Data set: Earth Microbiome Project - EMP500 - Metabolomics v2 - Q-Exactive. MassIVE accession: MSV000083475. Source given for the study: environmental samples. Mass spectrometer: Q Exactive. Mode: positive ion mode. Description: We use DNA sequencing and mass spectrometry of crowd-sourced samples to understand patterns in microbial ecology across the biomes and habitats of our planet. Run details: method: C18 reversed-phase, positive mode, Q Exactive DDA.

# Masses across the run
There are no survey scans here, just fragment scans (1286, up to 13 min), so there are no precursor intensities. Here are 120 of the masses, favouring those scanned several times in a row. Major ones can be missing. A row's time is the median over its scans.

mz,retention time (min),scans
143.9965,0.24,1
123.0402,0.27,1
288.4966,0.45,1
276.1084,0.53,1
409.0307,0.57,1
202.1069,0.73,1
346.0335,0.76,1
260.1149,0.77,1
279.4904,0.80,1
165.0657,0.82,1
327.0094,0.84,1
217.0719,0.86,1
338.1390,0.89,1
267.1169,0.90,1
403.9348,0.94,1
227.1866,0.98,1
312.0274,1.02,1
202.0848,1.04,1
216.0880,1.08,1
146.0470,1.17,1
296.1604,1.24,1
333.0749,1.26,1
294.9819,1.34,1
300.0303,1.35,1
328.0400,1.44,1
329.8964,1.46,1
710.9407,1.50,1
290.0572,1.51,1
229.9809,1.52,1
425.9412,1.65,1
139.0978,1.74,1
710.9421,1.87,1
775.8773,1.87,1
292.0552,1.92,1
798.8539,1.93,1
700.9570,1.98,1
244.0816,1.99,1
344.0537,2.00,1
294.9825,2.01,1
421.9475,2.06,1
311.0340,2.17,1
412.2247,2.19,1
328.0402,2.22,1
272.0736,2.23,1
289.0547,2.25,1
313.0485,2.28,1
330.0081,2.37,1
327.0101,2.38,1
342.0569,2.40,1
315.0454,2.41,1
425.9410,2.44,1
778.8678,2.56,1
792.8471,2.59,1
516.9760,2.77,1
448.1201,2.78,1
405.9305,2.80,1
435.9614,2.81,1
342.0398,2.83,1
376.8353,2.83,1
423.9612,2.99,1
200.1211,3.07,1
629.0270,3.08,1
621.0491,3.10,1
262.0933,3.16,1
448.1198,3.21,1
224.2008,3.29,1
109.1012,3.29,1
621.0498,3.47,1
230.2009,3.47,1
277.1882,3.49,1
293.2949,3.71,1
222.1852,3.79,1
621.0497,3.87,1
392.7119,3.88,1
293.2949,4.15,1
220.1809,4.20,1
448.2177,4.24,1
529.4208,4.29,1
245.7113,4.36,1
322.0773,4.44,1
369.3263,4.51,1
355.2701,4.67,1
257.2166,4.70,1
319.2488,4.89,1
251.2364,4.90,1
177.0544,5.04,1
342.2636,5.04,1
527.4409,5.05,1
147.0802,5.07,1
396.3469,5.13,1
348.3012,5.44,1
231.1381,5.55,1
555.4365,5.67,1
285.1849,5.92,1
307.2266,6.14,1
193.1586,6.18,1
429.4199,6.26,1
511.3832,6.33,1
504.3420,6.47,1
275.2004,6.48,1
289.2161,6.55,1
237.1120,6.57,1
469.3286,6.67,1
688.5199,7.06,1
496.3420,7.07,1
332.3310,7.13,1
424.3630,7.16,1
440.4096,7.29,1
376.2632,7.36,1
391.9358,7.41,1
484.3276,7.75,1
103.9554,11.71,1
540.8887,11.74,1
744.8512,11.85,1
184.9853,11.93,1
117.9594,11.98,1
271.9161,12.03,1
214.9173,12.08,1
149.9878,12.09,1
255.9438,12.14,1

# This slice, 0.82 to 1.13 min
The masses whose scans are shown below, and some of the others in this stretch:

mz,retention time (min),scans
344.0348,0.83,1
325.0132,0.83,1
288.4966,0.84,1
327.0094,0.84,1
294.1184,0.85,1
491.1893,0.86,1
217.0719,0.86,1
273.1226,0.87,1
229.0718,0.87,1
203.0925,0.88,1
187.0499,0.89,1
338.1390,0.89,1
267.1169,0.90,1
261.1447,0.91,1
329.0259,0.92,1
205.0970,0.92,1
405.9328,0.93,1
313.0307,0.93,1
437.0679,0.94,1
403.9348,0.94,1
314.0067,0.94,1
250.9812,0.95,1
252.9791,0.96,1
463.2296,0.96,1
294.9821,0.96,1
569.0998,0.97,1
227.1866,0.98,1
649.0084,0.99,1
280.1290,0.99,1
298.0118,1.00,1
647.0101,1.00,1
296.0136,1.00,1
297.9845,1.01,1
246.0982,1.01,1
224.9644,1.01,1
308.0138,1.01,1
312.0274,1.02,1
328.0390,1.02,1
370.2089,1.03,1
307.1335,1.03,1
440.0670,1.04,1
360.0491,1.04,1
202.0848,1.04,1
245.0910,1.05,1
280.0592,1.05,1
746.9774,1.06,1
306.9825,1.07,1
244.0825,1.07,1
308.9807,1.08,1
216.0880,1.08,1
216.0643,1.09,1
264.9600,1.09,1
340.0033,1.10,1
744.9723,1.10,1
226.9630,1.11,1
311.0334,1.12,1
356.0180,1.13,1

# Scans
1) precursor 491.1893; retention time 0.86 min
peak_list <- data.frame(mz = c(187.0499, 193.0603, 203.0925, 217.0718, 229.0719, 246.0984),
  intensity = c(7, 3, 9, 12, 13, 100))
Ion formula C22H23N10O4+; adduct and structure open.

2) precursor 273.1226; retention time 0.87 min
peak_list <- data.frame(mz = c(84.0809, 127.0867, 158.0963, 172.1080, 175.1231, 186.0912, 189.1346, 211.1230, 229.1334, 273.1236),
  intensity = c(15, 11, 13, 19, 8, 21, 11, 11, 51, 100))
Losses from the precursor: CO2 to 229.1334. Fragments with one fitting formula: 158.0963 C11H12N+, 127.0867 C6H11N2O+, 84.0809 C5H10N+.

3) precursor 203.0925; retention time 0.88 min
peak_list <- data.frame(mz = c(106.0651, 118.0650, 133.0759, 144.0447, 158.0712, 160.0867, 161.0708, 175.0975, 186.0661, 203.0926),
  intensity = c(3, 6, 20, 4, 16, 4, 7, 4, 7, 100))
Peaks explained: 186.0661 C10H8N3O+, 161.0708 C9H9N2O+, 158.0712 C9H8N3+, 144.0447 C9H6NO+, 133.0759 C8H9N2+, 118.0650 C8H8N+. Ion formula C10H11N4O+; adduct and structure open.

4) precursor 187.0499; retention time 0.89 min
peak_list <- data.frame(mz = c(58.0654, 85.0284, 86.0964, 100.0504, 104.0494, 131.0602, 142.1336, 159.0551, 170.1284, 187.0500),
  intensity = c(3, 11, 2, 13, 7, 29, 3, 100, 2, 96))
Fragment formulas: 159.0551 C9H7N2O+, 131.0602 C8H7N2+. Ion formula C10H7N2O2+; adduct and structure open.

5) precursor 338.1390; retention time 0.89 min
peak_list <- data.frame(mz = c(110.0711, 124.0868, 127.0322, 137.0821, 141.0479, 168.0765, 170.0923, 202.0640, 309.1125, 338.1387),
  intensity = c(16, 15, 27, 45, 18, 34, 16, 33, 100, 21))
Fragments with one fitting formula: 170.0923 C7H12N3O2+, 168.0765 C7H10N3O2+, 137.0821 C6H9N4+, 124.0868 C6H10N3+, 110.0711 C5H8N3+.

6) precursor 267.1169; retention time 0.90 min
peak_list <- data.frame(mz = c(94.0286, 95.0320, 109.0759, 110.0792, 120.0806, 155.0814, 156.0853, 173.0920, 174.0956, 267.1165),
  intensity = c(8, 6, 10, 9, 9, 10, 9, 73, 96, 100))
Fragments with one fitting formula: 173.0920 C7H13N2O3+, 155.0814 C7H11N2O2+, 120.0806 C8H10N+, 109.0759 C6H9N2+, 94.0286 C5H4NO+.

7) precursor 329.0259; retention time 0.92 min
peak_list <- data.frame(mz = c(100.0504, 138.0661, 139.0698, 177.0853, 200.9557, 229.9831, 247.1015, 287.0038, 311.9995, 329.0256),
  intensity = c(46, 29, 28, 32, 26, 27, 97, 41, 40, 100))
Losses from the precursor: NH3 to 311.9995. Fragments with one fitting formula: 100.0504 C3H6N3O+.

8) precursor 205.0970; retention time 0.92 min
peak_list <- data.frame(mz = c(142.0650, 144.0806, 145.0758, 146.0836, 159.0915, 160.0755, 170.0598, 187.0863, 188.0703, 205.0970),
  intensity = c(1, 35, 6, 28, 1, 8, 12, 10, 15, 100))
Ion C11H13N2O2+, likely [M+H]+ of C11H12N2O2; structure open.

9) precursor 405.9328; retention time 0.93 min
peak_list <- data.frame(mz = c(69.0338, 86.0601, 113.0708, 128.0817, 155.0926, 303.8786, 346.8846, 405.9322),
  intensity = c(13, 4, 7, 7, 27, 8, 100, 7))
Fragments with one fitting formula: 155.0926 C6H11N4O+, 128.0817 C5H10N3O+, 113.0708 C5H9N2O+, 69.0338 C4H5O+.

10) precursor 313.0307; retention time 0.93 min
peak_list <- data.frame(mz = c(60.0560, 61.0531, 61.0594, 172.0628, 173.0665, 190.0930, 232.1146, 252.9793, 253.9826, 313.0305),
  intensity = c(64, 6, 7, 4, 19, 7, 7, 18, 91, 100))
Candidate ion formulas, none certain: C15H10ClN4S+ 0.26.

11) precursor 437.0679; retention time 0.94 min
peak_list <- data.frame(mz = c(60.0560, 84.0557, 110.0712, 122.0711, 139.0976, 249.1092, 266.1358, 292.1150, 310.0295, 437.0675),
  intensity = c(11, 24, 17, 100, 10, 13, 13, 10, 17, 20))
Fragments with one fitting formula: 139.0976 C6H11N4+, 122.0711 C6H8N3+, 110.0712 C5H8N3+, 84.0557 C3H6N3+.

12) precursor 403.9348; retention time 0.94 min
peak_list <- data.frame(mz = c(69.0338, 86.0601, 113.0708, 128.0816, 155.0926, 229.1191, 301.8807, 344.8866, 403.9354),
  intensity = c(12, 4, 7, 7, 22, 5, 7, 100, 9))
Peaks explained: 344.8866 C10H7Br2N2O2+, 155.0926 C6H11N4O+. Ion C11H12Br2N5O2+, likely [M+H]+ of C11H11Br2N5O2; structure open.
Ranked candidates for C11H11Br2N5O2 [M+H]+: 0.08 Dibromoagelaspongin, NC1=NC2(O)CCCN3C(=O)c4cc(Br)c(Br)n4C32N1 | 0.07 NC1=NC23CCCN2C(=O)c2cc(Br)c(Br)n2C3(O)N1 | 0.85 not listed

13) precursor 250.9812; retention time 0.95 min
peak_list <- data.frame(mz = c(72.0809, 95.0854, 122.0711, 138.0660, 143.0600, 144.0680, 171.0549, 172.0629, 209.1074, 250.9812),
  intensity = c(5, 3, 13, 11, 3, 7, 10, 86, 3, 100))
Tentative composition C10H8BrN2O+. May be an in-source fragment.

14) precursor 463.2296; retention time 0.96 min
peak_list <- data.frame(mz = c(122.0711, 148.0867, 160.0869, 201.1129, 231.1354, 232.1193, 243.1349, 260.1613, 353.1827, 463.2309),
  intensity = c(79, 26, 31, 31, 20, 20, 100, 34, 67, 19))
Tentatively N=c1[nH]cc(C2C(CNC(=O)c3ccc[nH]3)C(CNC(=O)c3ccc[nH]3)C2c2c[nH]c(=N)[nH]2)[nH]1 or a related isomer (C22H26N10O2, [M+H]+).
Ranked candidates for C22H26N10O2 [M+H]+: 0.35 N=c1[nH]cc(C2C(CNC(=O)c3ccc[nH]3)C(CNC(=O)c3ccc[nH]3)C2c2c[nH]c(=N)[nH]2)[nH]1 | 0.65 not listed

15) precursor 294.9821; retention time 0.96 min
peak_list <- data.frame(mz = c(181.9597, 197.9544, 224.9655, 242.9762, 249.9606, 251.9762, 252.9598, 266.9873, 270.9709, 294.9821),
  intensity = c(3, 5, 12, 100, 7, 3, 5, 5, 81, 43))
Reads as inorganic or metal-containing ion.

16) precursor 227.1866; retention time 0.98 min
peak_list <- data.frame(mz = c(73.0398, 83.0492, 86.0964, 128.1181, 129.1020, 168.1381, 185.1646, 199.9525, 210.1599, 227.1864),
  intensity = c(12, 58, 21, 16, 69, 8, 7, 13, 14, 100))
Fragments: 129.1020 C6H13N2O+, 128.1181 C6H14N3+, 86.0964 C5H12N+, 83.0492 C5H7O+. Ion C11H23N4O+, likely [M+H]+ of C11H22N4O; structure open.
Ranked candidates for C11H22N4O [M+H]+: 0.15 CC(C)=CC(=O)NCCCCCNC(=N)N (in silico) | 0.85 not listed

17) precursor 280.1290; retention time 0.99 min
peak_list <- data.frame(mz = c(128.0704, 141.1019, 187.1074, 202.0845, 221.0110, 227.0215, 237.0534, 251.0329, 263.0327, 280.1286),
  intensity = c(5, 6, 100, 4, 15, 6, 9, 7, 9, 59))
[M+H]+ of C13H17N3O4; probably asparaginyl-phenylalanine, NC(=O)CC(N)C(=O)NC(Cc1ccccc1)C(=O)O or a near isomer. This scan alone may not settle the call.

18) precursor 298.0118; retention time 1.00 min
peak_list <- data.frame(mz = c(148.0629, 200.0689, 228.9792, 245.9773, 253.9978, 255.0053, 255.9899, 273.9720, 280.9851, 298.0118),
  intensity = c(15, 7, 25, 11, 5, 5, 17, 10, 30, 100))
Losses from the precursor: NH3 to 280.9851, HNCO to 255.0053. Candidate ion formulas, none certain: C10H11Cl2N3NaO2+ 0.14.

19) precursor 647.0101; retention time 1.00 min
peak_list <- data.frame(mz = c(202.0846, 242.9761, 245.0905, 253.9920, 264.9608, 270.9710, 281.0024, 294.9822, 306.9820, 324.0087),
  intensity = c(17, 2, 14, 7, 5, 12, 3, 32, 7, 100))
Ion formula C22H21Br2N10O4+; adduct and structure open. Class: Pyrroloazepines.

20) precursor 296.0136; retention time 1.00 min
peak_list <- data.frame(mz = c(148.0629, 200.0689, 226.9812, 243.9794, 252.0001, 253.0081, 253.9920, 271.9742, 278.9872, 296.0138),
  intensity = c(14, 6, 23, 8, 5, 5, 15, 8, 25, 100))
Losses from the precursor: NH3 to 278.9872, HNCO to 253.0081. Candidate ion formulas, none certain: C8H8F2N3O5S+ 0.09.

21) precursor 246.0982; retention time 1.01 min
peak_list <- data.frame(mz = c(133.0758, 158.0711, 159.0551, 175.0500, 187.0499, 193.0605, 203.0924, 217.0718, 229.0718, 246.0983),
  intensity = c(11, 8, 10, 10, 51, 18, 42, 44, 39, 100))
Assigned ions: 229.0718 C11H9N4O2+, 217.0718 C10H9N4O2+, 203.0924 C10H11N4O+, 187.0499 C10H7N2O2+. Ion formula C11H12N5O2+; adduct and structure open.

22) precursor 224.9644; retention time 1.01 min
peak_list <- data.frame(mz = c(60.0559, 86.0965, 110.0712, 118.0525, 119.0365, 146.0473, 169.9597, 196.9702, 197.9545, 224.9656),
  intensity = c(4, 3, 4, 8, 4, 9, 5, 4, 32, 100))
Losses from the precursor: HCN to 197.9545, CO to 196.9702. Ion C8H6BrN2O+, likely [M+H]+ of C8H5BrN2O; structure open.
Ranked candidates for C8H5BrN2O [M+H]+: 0.15 6-bromo-1H-cinnolin-4-one, O=c1cn[nH]c2ccc(Br)cc12 | 0.04 5-(5-bromo-3-pyridinyl)-1,3-oxazole, Brc1cncc(-c2cnco2)c1 | 0.81 not listed

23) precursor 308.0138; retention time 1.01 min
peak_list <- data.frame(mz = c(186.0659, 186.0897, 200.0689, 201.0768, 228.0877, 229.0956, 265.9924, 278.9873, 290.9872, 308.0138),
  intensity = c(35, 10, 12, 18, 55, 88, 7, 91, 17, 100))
Fragment formulas: 278.9873 C10H8BrN4O+, 228.0877 C11H10N5O+. Ion C11H11BrN5O+, likely [M+H]+ of C11H10BrN5O; structure open.
Ranked candidates for C11H10BrN5O [M+H]+: 0.11 2-debromostevensine, N=c1[nH]cc(C2=CCNC(=O)c3[nH]cc(Br)c32)[nH]1 | 0.04 O=C1CN=c2c(Br)c(NC3=NCCN3)ccc2=N1 | 0.85 not listed

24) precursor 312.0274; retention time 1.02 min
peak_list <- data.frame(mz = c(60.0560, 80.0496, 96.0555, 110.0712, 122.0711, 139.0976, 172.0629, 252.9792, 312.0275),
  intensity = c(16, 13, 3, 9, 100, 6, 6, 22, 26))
Fragments with one fitting formula: 122.0711 C6H8N3+, 110.0712 C5H8N3+, 80.0496 C5H6N+. Candidate ion formulas, none certain: C11H10N3O6S+ 0.24.

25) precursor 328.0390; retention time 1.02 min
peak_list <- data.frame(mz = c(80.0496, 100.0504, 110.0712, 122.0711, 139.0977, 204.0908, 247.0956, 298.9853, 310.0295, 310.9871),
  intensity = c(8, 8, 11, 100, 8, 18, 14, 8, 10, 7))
Fragment formulas: 310.0295 C11H13BrN5O+, 139.0977 C6H11N4+, 122.0711 C6H8N3+, 110.0712 C5H8N3+, 100.0504 C3H6N3O+, 80.0496 C5H6N+. Ion C11H15BrN5O2+, likely [M+H]+ of C11H14BrN5O2; structure open.

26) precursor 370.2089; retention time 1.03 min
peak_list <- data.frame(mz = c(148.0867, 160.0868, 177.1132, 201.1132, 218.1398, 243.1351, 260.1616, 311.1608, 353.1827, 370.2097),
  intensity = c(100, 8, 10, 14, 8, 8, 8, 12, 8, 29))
Peaks explained: 311.1608 C16H19N6O+, 218.1398 C11H16N5+, 201.1132 C11H13N4+, 148.0867 C8H10N3+. Ion C17H24N9O+, likely [M+H]+ of C17H23N9O; structure open.

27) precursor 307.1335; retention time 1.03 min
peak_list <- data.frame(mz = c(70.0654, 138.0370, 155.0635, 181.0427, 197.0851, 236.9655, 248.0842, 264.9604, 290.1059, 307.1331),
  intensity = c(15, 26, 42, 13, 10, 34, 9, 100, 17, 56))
Losses from the precursor: NH3 to 290.1059. Fragments with one fitting formula: 70.0654 C4H8N+.

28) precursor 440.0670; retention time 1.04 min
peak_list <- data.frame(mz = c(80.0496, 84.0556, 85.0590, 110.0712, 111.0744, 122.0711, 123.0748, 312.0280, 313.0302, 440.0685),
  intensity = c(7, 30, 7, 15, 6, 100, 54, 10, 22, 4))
Fragments with one fitting formula: 122.0711 C6H8N3+, 110.0712 C5H8N3+, 84.0556 C3H6N3+, 80.0496 C5H6N+.

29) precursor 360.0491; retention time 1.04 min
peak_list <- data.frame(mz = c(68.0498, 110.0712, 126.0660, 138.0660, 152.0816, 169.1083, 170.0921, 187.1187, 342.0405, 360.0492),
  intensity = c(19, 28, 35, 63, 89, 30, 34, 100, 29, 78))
Fragments with one fitting formula: 170.0921 C7H12N3O2+, 152.0816 C7H10N3O+, 138.0660 C6H8N3O+, 126.0660 C5H8N3O+, 110.0712 C5H8N3+.

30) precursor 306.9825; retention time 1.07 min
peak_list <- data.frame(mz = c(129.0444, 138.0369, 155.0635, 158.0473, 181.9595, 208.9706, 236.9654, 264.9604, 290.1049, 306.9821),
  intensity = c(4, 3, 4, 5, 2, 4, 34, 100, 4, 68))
Ion formula C11H8BrN4O2+; adduct and structure open. This ion alone may not settle the call.

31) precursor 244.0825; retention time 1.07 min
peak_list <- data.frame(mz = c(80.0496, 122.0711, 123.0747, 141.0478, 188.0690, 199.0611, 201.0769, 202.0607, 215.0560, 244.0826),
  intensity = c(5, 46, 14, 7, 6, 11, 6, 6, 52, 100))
Assigned product ions: 215.0560 C10H7N4O2+, 202.0607 C10H8N3O2+, 199.0611 C10H7N4O+. Ion C11H10N5O2+, likely [M+H]+ of C11H9N5O2; structure open.

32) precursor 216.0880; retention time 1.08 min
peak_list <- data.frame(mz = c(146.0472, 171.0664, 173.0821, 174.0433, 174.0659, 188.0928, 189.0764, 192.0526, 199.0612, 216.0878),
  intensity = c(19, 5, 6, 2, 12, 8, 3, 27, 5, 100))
Losses from the precursor: NH3 to 199.0612, CO to 188.0928, HNCO to 173.0821, CH3NO to 171.0664. Fragments: 188.0928 C9H10N5+, 174.0659 C9H8N3O+, 173.0821 C9H9N4+. Ion C10H10N5O+, likely [M+H]+ of C10H9N5O; structure open.
Ranked candidates for C10H9N5O [M+H]+: 0.30 Cc1nc2cc3nc(N)[nH]c(=O)c3cc2[nH]1 | 0.70 not listed

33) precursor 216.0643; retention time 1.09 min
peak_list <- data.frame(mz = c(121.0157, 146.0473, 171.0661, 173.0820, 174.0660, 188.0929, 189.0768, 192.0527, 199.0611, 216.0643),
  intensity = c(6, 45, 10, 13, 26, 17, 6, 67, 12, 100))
Fragments with one fitting formula: 171.0661 C9H7N4+.

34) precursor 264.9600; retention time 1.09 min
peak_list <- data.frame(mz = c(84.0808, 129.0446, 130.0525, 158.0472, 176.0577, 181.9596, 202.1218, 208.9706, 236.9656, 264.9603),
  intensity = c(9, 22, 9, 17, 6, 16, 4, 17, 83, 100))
Losses from the precursor: CO to 236.9656. Candidate ion formulas, none certain: C10H6BrN2O2+ 0.67; C8H7Cl2N2O2S+ 0.19. Top candidate: [M+H]+ of C10H5BrN2O2. Under C10H6BrN2O2+: fragment formulas: 236.9656 C9H6BrN2O+, 208.9706 C8H6BrN2+, 181.9596 C7H5BrN+, 129.0446 C8H5N2+.

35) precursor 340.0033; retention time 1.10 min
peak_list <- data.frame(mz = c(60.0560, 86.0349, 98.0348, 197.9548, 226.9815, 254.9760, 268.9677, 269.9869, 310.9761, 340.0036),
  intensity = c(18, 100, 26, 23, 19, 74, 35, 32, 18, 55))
Fragments with one fitting formula: 98.0348 C3H4N3O+. Candidate ion formulas, none certain: C11H11BrN5O3+ 0.13.

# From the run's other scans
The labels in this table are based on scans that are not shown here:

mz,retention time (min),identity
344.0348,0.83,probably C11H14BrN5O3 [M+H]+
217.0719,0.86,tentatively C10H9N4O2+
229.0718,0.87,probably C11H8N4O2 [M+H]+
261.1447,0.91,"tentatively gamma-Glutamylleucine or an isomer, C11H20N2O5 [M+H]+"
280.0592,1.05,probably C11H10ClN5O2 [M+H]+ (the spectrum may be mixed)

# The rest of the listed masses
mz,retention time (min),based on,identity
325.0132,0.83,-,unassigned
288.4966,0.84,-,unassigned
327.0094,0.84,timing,probably [M+H-NH3]+ of the molecule that gives 344.0348 (C11H14BrN5O3)
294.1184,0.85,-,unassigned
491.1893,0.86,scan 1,C22H23N10O4+
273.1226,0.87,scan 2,unassigned
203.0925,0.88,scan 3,C10H11N4O+
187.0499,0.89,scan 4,C10H7N2O2+
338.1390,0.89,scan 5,unassigned
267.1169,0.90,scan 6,unassigned
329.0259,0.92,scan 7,unassigned
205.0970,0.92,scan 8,probably C11H12N2O2 [M+H]+
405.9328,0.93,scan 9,unassigned
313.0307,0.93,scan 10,unassigned
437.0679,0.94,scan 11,unassigned
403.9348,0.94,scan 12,probably C11H11Br2N5O2 [M+H]+
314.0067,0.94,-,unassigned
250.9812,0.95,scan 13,tentatively C10H8BrN2O+
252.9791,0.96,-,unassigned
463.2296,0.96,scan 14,"tentatively N=c1[nH]cc(C2C(CNC(=O)c3ccc[nH]3)C(CNC(=O)c3ccc[nH]3)C2c2c[nH]c(=N)[nH]2)[nH]1 or an isomer, C22H26N10O2 [M+H]+"
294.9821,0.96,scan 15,probably an inorganic or metal-containing ion
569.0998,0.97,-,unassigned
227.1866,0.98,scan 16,probably C11H22N4O [M+H]+
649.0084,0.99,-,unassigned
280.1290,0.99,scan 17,"likely asparaginyl-phenylalanine or an isomer, C13H17N3O4 [M+H]+"
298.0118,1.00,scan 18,unassigned
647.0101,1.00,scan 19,C22H21Br2N10O4+
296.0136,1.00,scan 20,unassigned
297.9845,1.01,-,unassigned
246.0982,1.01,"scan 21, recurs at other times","C11H12N5O2+ (perhaps background, or a peak's tail)"
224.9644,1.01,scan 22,probably C8H5BrN2O [M+H]+
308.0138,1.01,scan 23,probably C11H10BrN5O [M+H]+
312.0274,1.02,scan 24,unassigned
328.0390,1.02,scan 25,probably C11H14BrN5O2 [M+H]+
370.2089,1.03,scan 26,probably C17H23N9O [M+H]+
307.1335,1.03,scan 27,unassigned
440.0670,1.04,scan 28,unassigned
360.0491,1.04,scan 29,unassigned
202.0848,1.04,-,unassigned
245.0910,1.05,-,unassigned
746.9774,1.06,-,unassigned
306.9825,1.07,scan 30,probably C11H8BrN4O2+
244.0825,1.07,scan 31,probably C11H9N5O2 [M+H]+
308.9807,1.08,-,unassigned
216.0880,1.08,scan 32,probably C10H9N5O [M+H]+
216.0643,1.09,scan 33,unassigned
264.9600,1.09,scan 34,unassigned
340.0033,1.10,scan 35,unassigned
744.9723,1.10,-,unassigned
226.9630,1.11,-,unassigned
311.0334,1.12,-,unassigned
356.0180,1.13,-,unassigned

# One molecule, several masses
- At 0.83 min, 2 masses probably come from one molecule, C11H14BrN5O3: 344.0348 [M+H]+ and 327.0094 [M+H-NH3]+.